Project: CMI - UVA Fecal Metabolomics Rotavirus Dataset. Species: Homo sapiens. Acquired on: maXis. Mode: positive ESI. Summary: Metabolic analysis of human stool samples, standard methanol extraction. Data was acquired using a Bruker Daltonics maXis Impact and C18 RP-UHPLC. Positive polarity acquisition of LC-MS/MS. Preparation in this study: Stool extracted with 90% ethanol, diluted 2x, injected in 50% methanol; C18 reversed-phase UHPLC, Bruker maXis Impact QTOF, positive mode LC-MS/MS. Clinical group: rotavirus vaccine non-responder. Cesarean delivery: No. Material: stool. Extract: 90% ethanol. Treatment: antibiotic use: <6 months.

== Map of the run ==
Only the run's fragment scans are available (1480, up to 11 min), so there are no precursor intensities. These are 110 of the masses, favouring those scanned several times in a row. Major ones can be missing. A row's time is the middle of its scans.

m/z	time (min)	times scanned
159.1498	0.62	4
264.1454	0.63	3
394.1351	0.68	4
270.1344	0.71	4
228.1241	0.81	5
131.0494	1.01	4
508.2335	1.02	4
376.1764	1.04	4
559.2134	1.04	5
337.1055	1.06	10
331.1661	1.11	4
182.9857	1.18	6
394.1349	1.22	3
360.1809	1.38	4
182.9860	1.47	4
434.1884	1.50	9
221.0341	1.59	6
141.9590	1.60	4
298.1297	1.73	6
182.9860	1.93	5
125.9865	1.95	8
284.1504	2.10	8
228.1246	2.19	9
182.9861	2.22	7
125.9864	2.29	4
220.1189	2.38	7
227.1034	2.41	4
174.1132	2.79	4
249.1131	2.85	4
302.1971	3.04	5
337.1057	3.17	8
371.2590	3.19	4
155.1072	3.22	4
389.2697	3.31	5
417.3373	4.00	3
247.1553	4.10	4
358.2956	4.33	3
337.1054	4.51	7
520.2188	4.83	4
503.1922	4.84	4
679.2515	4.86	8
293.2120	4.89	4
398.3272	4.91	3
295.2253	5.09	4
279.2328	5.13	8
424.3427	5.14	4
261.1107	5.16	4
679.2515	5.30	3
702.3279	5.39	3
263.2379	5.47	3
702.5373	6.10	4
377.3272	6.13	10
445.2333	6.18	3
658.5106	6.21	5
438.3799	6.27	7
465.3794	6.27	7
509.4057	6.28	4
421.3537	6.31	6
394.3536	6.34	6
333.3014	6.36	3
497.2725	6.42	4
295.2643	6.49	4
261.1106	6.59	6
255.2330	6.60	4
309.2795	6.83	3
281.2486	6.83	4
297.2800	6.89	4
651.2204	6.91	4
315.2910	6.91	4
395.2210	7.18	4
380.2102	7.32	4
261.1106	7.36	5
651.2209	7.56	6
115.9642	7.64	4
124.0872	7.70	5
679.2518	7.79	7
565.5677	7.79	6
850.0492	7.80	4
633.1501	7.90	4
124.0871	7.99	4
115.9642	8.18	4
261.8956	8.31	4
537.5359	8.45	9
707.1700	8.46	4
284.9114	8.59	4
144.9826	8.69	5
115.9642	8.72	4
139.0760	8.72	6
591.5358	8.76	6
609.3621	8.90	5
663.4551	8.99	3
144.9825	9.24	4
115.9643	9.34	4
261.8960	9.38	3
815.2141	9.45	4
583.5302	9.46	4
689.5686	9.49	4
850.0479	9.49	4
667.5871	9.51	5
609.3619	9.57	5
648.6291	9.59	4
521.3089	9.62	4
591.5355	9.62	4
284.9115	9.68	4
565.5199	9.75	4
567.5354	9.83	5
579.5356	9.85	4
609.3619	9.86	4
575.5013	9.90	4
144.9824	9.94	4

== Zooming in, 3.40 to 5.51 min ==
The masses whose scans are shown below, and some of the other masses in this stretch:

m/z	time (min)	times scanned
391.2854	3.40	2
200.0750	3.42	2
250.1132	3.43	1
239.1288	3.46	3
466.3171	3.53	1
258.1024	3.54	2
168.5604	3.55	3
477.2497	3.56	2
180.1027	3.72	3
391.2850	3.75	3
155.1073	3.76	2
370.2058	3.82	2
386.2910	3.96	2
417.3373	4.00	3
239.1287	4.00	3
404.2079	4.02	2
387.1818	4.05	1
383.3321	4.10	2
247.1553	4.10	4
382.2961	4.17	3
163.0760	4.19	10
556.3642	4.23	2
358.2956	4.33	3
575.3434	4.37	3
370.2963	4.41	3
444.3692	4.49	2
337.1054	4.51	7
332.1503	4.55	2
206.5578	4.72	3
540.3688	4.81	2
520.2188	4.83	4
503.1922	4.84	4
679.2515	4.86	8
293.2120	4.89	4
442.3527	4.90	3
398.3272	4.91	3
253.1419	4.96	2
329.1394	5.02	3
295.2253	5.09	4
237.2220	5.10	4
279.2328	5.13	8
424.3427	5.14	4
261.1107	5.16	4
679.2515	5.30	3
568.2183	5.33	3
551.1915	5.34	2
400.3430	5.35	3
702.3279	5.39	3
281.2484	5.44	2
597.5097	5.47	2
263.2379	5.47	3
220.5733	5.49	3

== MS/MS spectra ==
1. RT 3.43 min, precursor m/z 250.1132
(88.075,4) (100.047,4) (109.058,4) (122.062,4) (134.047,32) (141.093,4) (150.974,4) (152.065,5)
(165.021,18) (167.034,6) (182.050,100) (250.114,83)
Losses from the precursor: C5H8 to 182.050. No formula scored well. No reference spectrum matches.

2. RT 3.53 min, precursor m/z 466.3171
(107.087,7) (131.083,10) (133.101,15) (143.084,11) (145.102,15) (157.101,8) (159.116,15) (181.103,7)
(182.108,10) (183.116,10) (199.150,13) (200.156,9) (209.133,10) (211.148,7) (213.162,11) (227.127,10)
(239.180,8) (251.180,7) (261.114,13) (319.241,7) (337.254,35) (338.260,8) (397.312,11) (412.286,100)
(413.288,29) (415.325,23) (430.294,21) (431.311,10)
[M+H]+ of C26H43NO6, probably glycocholic acid, CC(CCC(=O)NCC(=O)O)C1CCC2C3C(O)CC4CC(O)CCC4(C)C3CC(O)C12C. Estimated probability 0.84. Class: Steroids and steroid derivatives.
Possible structures for C26H43NO6 [M+H]+ (probability):
- glycocholic acid, CC(CCC(=O)NCC(=O)O)C1CCC2C3C(O)CC4CC(O)CCC4(C)C3CC(O)C12C (84%)
- none of these (16%)
Assigned peaks:
- 133.101 C10H13+
- 145.102 C11H13+
- 157.101 C12H13+
- 183.116 C14H15+
- 209.133 C16H17+
- 211.148 C16H19+
- 227.127 C12H19O4+
- 239.180 C18H23+
- 251.180 C19H23+
- 337.254 C24H33O+
- 412.286 C26H38NO3+

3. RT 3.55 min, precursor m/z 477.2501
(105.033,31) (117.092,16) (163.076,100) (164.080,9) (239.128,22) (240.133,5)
Ion formula C26H37O8+; adduct and structure open. Estimated probability 0.99. Class: Benzene and substituted derivatives.
Assigned peaks:
- 105.033 C7H5O+
- 117.092 C6H13O2+
- 163.076 C10H11O2+
- 239.128 C13H19O4+

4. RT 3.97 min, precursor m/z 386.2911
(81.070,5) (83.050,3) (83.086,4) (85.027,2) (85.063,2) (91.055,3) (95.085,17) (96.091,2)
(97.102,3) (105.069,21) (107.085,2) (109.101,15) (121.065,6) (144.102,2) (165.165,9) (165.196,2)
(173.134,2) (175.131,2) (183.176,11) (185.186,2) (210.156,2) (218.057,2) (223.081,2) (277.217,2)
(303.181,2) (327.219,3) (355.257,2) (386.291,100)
Ion formula C21H40NO5+; adduct and structure open. Estimated probability 0.95.
Assigned peaks:
- 81.070 C6H9+
- 83.086 C6H11+
- 91.055 C7H7+
- 95.085 C7H11+
- 97.102 C7H13+
- 105.069 C8H9+
- 107.085 C8H11+
- 109.101 C8H13+
- 121.065 C8H9O+
- 144.102 C7H14NO2+
- 277.217 C18H29O2+
- 386.291 precursor

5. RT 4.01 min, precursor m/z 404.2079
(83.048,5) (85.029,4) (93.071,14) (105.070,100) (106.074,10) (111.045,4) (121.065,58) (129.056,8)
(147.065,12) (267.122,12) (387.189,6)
Ion C22H30NO6+, likely [M+NH4]+ of C22H26O6; structure open. Estimated probability 0.93.
Possible structures for C22H26O6 [M+NH4]+ (probability):
- Cc1ccc(C2OC3COC(c4ccc(C)cc4)OC3C(C(O)CO)O2)cc1 (47%)
- Cc1ccc(C2OCC(C(O)C(O)C3COC(c4ccc(C)cc4)O3)O2)cc1 (9%)
- Cc1ccccc1C1OC2COC(c3ccccc3C)OC2C(C(O)CO)O1 (4%)
- Cc1ccc(C2OCC(C3OC(c4ccc(C)cc4)OC3C(O)CO)O2)cc1 (3%)
- none of these (37%)
Assigned peaks:
- 83.048 C5H7O+
- 85.029 C4H5O2+
- 93.071 C7H9+
- 105.070 C8H9+
- 121.065 C8H9O+
- 147.065 C6H11O4+
- 267.122 C14H19O5+

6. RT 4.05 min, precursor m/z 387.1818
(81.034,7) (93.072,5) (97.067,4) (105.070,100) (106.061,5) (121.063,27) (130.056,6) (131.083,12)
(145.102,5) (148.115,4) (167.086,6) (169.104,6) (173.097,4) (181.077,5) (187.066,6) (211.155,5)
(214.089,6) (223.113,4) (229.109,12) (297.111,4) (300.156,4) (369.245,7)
Comes out with scan 5, and together they fit one molecule, C22H26O6, as [M+NH4]+ there and [M+H]+ here. Tentatively Cc1ccc(C2OC3COC(c4ccc(C)cc4)OC3C(C(O)CO)O2)cc1 (C22H26O6, [M+H]+). Estimated probability 0.68.
Possible structures for C22H26O6 [M+H]+ (probability):
- Cc1ccc(C2OC3COC(c4ccc(C)cc4)OC3C(C(O)CO)O2)cc1 (68%)
- none of these (32%)
Assigned peaks:
- 81.034 C5H5O+
- 105.070 C8H9+
- 145.102 C11H13+
- 167.086 C13H11+
- 173.097 C12H13O+

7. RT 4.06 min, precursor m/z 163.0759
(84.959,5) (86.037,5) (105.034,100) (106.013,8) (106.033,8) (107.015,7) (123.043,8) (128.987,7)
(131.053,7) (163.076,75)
Ion C10H11O2+, likely [M+H]+ of C10H10O2; structure open. Estimated probability 0.98. Class: Benzene and substituted derivatives.
Possible structures (probability):
- Allyl benzoate, C=CCOC(=O)c1ccccc1 as [M+H]+ (41%)
- 2-hydroxypropyl benzoate, CC(O)COC(=O)c1ccccc1 as [M+H-H2O]+ (10%)
- [6-(2-methoxyethenyl)cyclohexa-2,4-dien-1-ylidene]methanone, COC=CC1C=CC=CC1=C=O as [M+H]+ (6%)
- prop-1-en-2-yl benzoate, C=C(C)OC(=O)c1ccccc1 as [M+H]+ (3%)
- none of these (40%)
Assigned peaks:
- 105.034 C7H5O+
- 123.043 C7H7O2+
- 163.076 precursor

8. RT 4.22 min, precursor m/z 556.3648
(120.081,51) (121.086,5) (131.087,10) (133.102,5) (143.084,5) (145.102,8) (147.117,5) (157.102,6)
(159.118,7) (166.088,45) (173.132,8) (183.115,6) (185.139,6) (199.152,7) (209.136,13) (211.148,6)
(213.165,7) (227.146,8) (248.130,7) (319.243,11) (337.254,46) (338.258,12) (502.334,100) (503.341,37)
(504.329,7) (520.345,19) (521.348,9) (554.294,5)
[M+H]+ of C33H49NO6: Phe-CA, CC(CCC(=O)NC(Cc1ccccc1)C(=O)O)C1CCC2C3C(O)CC4CC(O)CCC4(C)C3CC(O)C12C, or an isomer much like it. Estimated probability 0.91. Class: Steroids and steroid derivatives.
Possible structures for C33H49NO6 [M+H]+ (probability):
- Phe-CA, CC(CCC(=O)NC(Cc1ccccc1)C(=O)O)C1CCC2C3C(O)CC4CC(O)CCC4(C)C3CC(O)C12C (46%)
- none of these (54%)
Assigned peaks:
- 120.081 C8H10N+
- 133.102 C10H13+
- 145.102 C11H13+
- 147.117 C11H15+
- 157.102 C12H13+
- 159.118 C12H15+
- 173.132 C13H17+
- 211.148 C16H19+
- 319.243 C24H31+
- 337.254 C24H33O+
- 502.334 C33H44NO3+
- 503.341 C33H45NO3+•
- 520.345 C33H46NO4+

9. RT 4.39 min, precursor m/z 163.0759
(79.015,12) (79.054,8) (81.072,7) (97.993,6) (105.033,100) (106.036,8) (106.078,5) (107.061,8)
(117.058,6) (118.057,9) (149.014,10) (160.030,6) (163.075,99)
Ion C10H11O2+, likely [M+H]+ of C10H10O2; structure open. Estimated probability 0.92.
Possible structures for C10H10O2 [M+H]+ (probability):
- Allyl benzoate, C=CCOC(=O)c1ccccc1 (32%)
- 1-(7-methoxycyclohepta-1,3,4,6-tetraen-1-yl)ethanone, COC1=CC=C=CC=C1C(C)=O (22%)
- Benzoylacetone, CC(=O)CC(=O)c1ccccc1 (10%)
- none of these (36%)
Assigned peaks:
- 79.054 C6H7+
- 105.033 C7H5O+
- 163.075 precursor

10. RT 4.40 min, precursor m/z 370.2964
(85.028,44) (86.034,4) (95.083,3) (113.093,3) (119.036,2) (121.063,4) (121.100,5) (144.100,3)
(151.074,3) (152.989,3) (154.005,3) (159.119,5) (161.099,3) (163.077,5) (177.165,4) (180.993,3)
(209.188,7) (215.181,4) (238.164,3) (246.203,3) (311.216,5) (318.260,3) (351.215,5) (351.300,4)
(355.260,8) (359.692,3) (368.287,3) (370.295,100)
Ion formula C21H40NO4+; adduct and structure open. Estimated probability 0.96.
Assigned peaks:
- 85.028 C4H5O2+
- 370.295 precursor

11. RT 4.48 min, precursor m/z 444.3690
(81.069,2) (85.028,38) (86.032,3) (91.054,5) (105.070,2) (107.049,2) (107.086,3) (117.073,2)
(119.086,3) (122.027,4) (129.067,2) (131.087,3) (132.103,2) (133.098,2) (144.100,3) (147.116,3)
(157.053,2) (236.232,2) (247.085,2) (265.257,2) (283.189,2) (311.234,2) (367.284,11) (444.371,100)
Tentative composition C25H50NO5+. Estimated probability 0.86. Class: Fatty Acyls.
Assigned peaks:
- 81.069 C6H9+
- 85.028 C4H5O2+
- 91.054 C7H7+
- 105.070 C8H9+
- 107.049 C7H7O+
- 107.086 C8H11+
- 119.086 C9H11+
- 367.284 C22H39O4+
- 444.371 precursor

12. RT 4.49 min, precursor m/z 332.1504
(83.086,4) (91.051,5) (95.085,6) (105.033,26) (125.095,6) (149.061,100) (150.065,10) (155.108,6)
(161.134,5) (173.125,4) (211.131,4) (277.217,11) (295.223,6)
Ion formula C18H22NO5+; adduct and structure open. Estimated probability 0.95.
Assigned peaks:
- 83.086 C6H11+
- 95.085 C7H11+
- 105.033 C7H5O+
- 149.061 C9H9O2+
- 161.134 C12H17+

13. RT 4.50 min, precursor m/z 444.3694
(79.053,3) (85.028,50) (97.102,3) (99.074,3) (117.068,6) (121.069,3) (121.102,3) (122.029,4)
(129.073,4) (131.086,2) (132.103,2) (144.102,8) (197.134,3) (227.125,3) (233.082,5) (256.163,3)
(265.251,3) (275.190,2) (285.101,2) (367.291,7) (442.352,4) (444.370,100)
Lipid: CAR 18:0;O (C25H49NO5, [M+H]+).
Assigned peaks:
- 85.028 C4H5O2+
- 97.102 C7H13+
- 131.086 C10H11+
- 144.102 C7H14NO2+
- 444.370 precursor

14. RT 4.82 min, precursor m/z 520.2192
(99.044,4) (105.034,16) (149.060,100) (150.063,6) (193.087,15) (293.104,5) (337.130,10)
Ion C26H34NO10+, likely [M+NH4]+ of C26H30O10; structure open. Estimated probability 0.97. Class: Benzene and substituted derivatives.
Possible structures for C26H30O10 [M+NH4]+ (probability):
- O=C(CCC(=O)OCCOCCOC(=O)c1ccccc1)OCCOCCOC(=O)c1ccccc1 (in silico) (23%)
- none of these (77%)
Assigned peaks:
- 99.044 C5H7O2+
- 105.034 C7H5O+
- 149.060 C9H9O2+
- 337.130 C20H19NO4+•

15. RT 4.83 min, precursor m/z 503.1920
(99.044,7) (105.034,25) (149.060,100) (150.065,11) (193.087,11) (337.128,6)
Comes out with scan 14, and together they fit one molecule, C26H30O10, as [M+NH4]+ there and [M+H]+ here. The ion is then C26H31O10+.
Possible structures for C26H30O10 [M+H]+ (probability):
- O=C(CCC(=O)OCCOCCOC(=O)c1ccccc1)OCCOCCOC(=O)c1ccccc1 (in silico) (22%)
- none of these (78%)
Assigned peaks:
- 99.044 C5H7O2+
- 105.034 C7H5O+
- 149.060 C9H9O2+
- 193.087 C11H13O3+
- 337.128 C17H21O7+

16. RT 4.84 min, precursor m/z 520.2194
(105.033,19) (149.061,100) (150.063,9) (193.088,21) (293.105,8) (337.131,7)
Ion formula C26H34NO10+; adduct and structure open. Estimated probability 0.99. Class: Benzene and substituted derivatives.
Assigned peaks:
- 105.033 C7H5O+
- 149.061 C9H9O2+
- 193.088 C14H11N+•

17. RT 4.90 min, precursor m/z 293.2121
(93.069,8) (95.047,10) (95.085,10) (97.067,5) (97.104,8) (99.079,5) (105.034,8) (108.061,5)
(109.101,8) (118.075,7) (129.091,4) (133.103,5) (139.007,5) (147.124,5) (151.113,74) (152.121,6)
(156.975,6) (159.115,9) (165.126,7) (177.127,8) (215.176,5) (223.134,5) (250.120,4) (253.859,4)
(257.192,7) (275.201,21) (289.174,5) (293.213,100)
Ion formula C18H29O3+; adduct and structure open. Estimated probability 0.99.
Assigned peaks:
- 93.069 C7H9+
- 95.085 C7H11+
- 105.034 C7H5O+
- 109.101 C8H13+
- 129.091 C7H13O2+
- 151.113 C10H15O+
- 177.127 C12H17O+
- 223.134 C13H19O3+
- 275.201 C18H27O2+
- 293.213 precursor

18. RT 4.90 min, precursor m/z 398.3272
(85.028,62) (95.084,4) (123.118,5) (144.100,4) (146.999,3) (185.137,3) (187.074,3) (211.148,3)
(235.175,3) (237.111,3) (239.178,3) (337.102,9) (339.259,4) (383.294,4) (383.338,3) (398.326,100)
Ion formula C23H44NO4+; adduct and structure open. Estimated probability 0.97. Class: Fatty Acyls.
Assigned peaks:
- 85.028 C4H5O2+
- 123.118 C9H15+
- 211.148 C16H19+
- 398.326 precursor

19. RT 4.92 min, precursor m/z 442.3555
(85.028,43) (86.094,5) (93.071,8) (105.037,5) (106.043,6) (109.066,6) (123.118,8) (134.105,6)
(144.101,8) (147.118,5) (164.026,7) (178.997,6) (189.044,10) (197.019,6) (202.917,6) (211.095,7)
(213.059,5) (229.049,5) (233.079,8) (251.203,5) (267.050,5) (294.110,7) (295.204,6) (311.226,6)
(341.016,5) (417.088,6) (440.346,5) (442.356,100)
Lipid: CAR 18:1;O (C25H47NO5, [M+H]+).
Assigned peaks:
- 85.028 C4H5O2+
- 93.071 C7H9+
- 109.066 C7H9O+
- 442.356 precursor

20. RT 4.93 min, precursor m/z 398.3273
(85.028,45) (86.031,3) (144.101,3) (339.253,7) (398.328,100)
CAR 16:1, C23H43NO4, [M+H]+; acylcarnitine by its class-specific fragments.
Assigned peaks:
- 85.028 C4H5O2+
- 144.101 C7H14NO2+
- 339.253 C20H35O4+
- 398.328 precursor

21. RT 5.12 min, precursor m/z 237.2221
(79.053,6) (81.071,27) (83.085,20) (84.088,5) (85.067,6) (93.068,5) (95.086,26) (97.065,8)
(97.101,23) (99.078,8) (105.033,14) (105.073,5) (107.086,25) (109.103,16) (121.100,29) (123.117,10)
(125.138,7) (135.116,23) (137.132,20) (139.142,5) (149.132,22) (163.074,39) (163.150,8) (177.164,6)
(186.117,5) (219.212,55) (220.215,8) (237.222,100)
Ion formula C16H29O+; adduct and structure open. Estimated probability 1.00.
Possible structures for C16H28O [M+H]+ (probability):
- Ambroxide, CC1(C)CCCC2(C)C1CCC1(C)OCCC12 (18%)
- Isobornyl cyclohexanol, CC1C2CC(CC2C2CCCC(O)C2)C1(C)C (4%)
- none of these (78%)
Assigned peaks:
- 79.053 C6H7+
- 83.085 C6H11+
- 95.086 C7H11+
- 97.065 C6H9O+
- 97.101 C7H13+
- 107.086 C8H11+
- 121.100 C9H13+
- 123.117 C9H15+
- 137.132 C10H17+
- 149.132 C11H17+
- 177.164 C13H21+
- 219.212 C16H27+
- 237.222 precursor

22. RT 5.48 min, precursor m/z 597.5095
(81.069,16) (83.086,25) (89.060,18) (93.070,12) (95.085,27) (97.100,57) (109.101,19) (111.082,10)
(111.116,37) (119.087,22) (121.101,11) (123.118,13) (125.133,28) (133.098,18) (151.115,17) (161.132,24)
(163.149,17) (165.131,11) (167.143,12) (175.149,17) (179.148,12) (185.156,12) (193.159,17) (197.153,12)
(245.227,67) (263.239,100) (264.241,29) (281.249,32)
Ion formula C36H69O6+; adduct and structure open. Estimated probability 0.99. Class: Fatty Acyls.
Assigned peaks:
- 81.069 C6H9+
- 83.086 C6H11+
- 93.070 C7H9+
- 95.085 C7H11+
- 97.100 C7H13+
- 109.101 C8H13+
- 111.116 C8H15+
- 121.101 C9H13+
- 125.133 C9H17+
- 161.132 C12H17+
- 167.143 C11H19O+
- 175.149 C13H19+
- 193.159 C13H21O+
- 197.153 C12H21O2+
- 245.227 C18H29+
- 281.249 C18H33O2+

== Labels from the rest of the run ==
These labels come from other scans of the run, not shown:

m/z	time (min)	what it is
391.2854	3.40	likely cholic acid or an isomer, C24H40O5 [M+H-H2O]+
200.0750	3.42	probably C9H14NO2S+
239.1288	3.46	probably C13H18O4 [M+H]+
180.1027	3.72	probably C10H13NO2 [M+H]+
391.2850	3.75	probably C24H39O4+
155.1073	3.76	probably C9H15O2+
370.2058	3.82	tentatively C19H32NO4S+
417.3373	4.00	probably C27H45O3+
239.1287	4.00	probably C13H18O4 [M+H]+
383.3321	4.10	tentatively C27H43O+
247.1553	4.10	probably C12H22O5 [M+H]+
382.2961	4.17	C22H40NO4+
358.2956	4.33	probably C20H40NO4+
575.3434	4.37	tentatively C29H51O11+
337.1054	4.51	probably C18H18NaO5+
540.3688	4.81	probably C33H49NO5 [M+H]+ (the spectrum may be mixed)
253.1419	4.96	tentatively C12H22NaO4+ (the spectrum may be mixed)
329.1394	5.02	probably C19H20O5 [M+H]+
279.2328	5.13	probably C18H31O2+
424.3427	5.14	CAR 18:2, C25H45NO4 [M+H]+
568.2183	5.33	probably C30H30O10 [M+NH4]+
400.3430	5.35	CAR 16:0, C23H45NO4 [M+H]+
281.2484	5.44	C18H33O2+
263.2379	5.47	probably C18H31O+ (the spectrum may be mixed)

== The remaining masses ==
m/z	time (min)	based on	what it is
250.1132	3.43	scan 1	unlabelled
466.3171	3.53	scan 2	likely glycocholic acid, C26H43NO6 [M+H]+
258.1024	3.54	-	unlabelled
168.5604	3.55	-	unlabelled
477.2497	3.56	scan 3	C26H37O8+
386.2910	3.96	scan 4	C21H40NO5+
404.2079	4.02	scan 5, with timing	probably [M+NH4]+ of the molecule that gives 387.1818 (C22H26O6)
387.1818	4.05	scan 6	tentatively Cc1ccc(C2OC3COC(c4ccc(C)cc4)OC3C(C(O)CO)O2)cc1, C22H26O6 [M+H]+
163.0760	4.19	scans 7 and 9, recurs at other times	probably C10H10O2 [M+H]+ (perhaps background, or a peak's tail)
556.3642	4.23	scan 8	Phe-CA or an isomer, C33H49NO6 [M+H]+
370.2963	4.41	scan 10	C21H40NO4+
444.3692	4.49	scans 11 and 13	CAR 18:0;O, C25H49NO5 [M+H]+
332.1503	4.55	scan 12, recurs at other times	C18H22NO5+ (perhaps background, or a peak's tail)
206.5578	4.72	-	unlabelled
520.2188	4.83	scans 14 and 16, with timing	probably [M+NH4]+ of the molecule that gives 503.1922 (C26H30O10)
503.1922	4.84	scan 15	probably C26H30O10 [M+H]+
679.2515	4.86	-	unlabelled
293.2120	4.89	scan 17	C18H29O3+
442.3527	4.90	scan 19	CAR 18:1;O, C25H47NO5 [M+H]+
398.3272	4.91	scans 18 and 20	CAR 16:1, C23H43NO4 [M+H]+
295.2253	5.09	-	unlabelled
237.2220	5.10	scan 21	C16H29O+
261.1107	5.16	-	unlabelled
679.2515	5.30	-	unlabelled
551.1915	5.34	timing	probably [M+H]+ of the molecule that gives 568.2183 (C30H30O10)
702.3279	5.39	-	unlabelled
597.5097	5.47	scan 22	C36H69O6+
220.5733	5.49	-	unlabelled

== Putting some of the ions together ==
- At 4.05 min, 2 masses probably come from one molecule, tentatively Cc1ccc(C2OC3COC(c4ccc(C)cc4)OC3C(C(O)CO)O2)cc1 (C22H26O6): 387.1818 [M+H]+ and 404.2079 [M+NH4]+.
- At 4.84 min, 2 masses probably come from one molecule, C26H30O10: 503.1922 [M+H]+ and 520.2188 [M+NH4]+.
- At 5.33 min, 2 masses probably come from one molecule, C30H30O10: 568.2183 [M+NH4]+ and 551.1915 [M+H]+.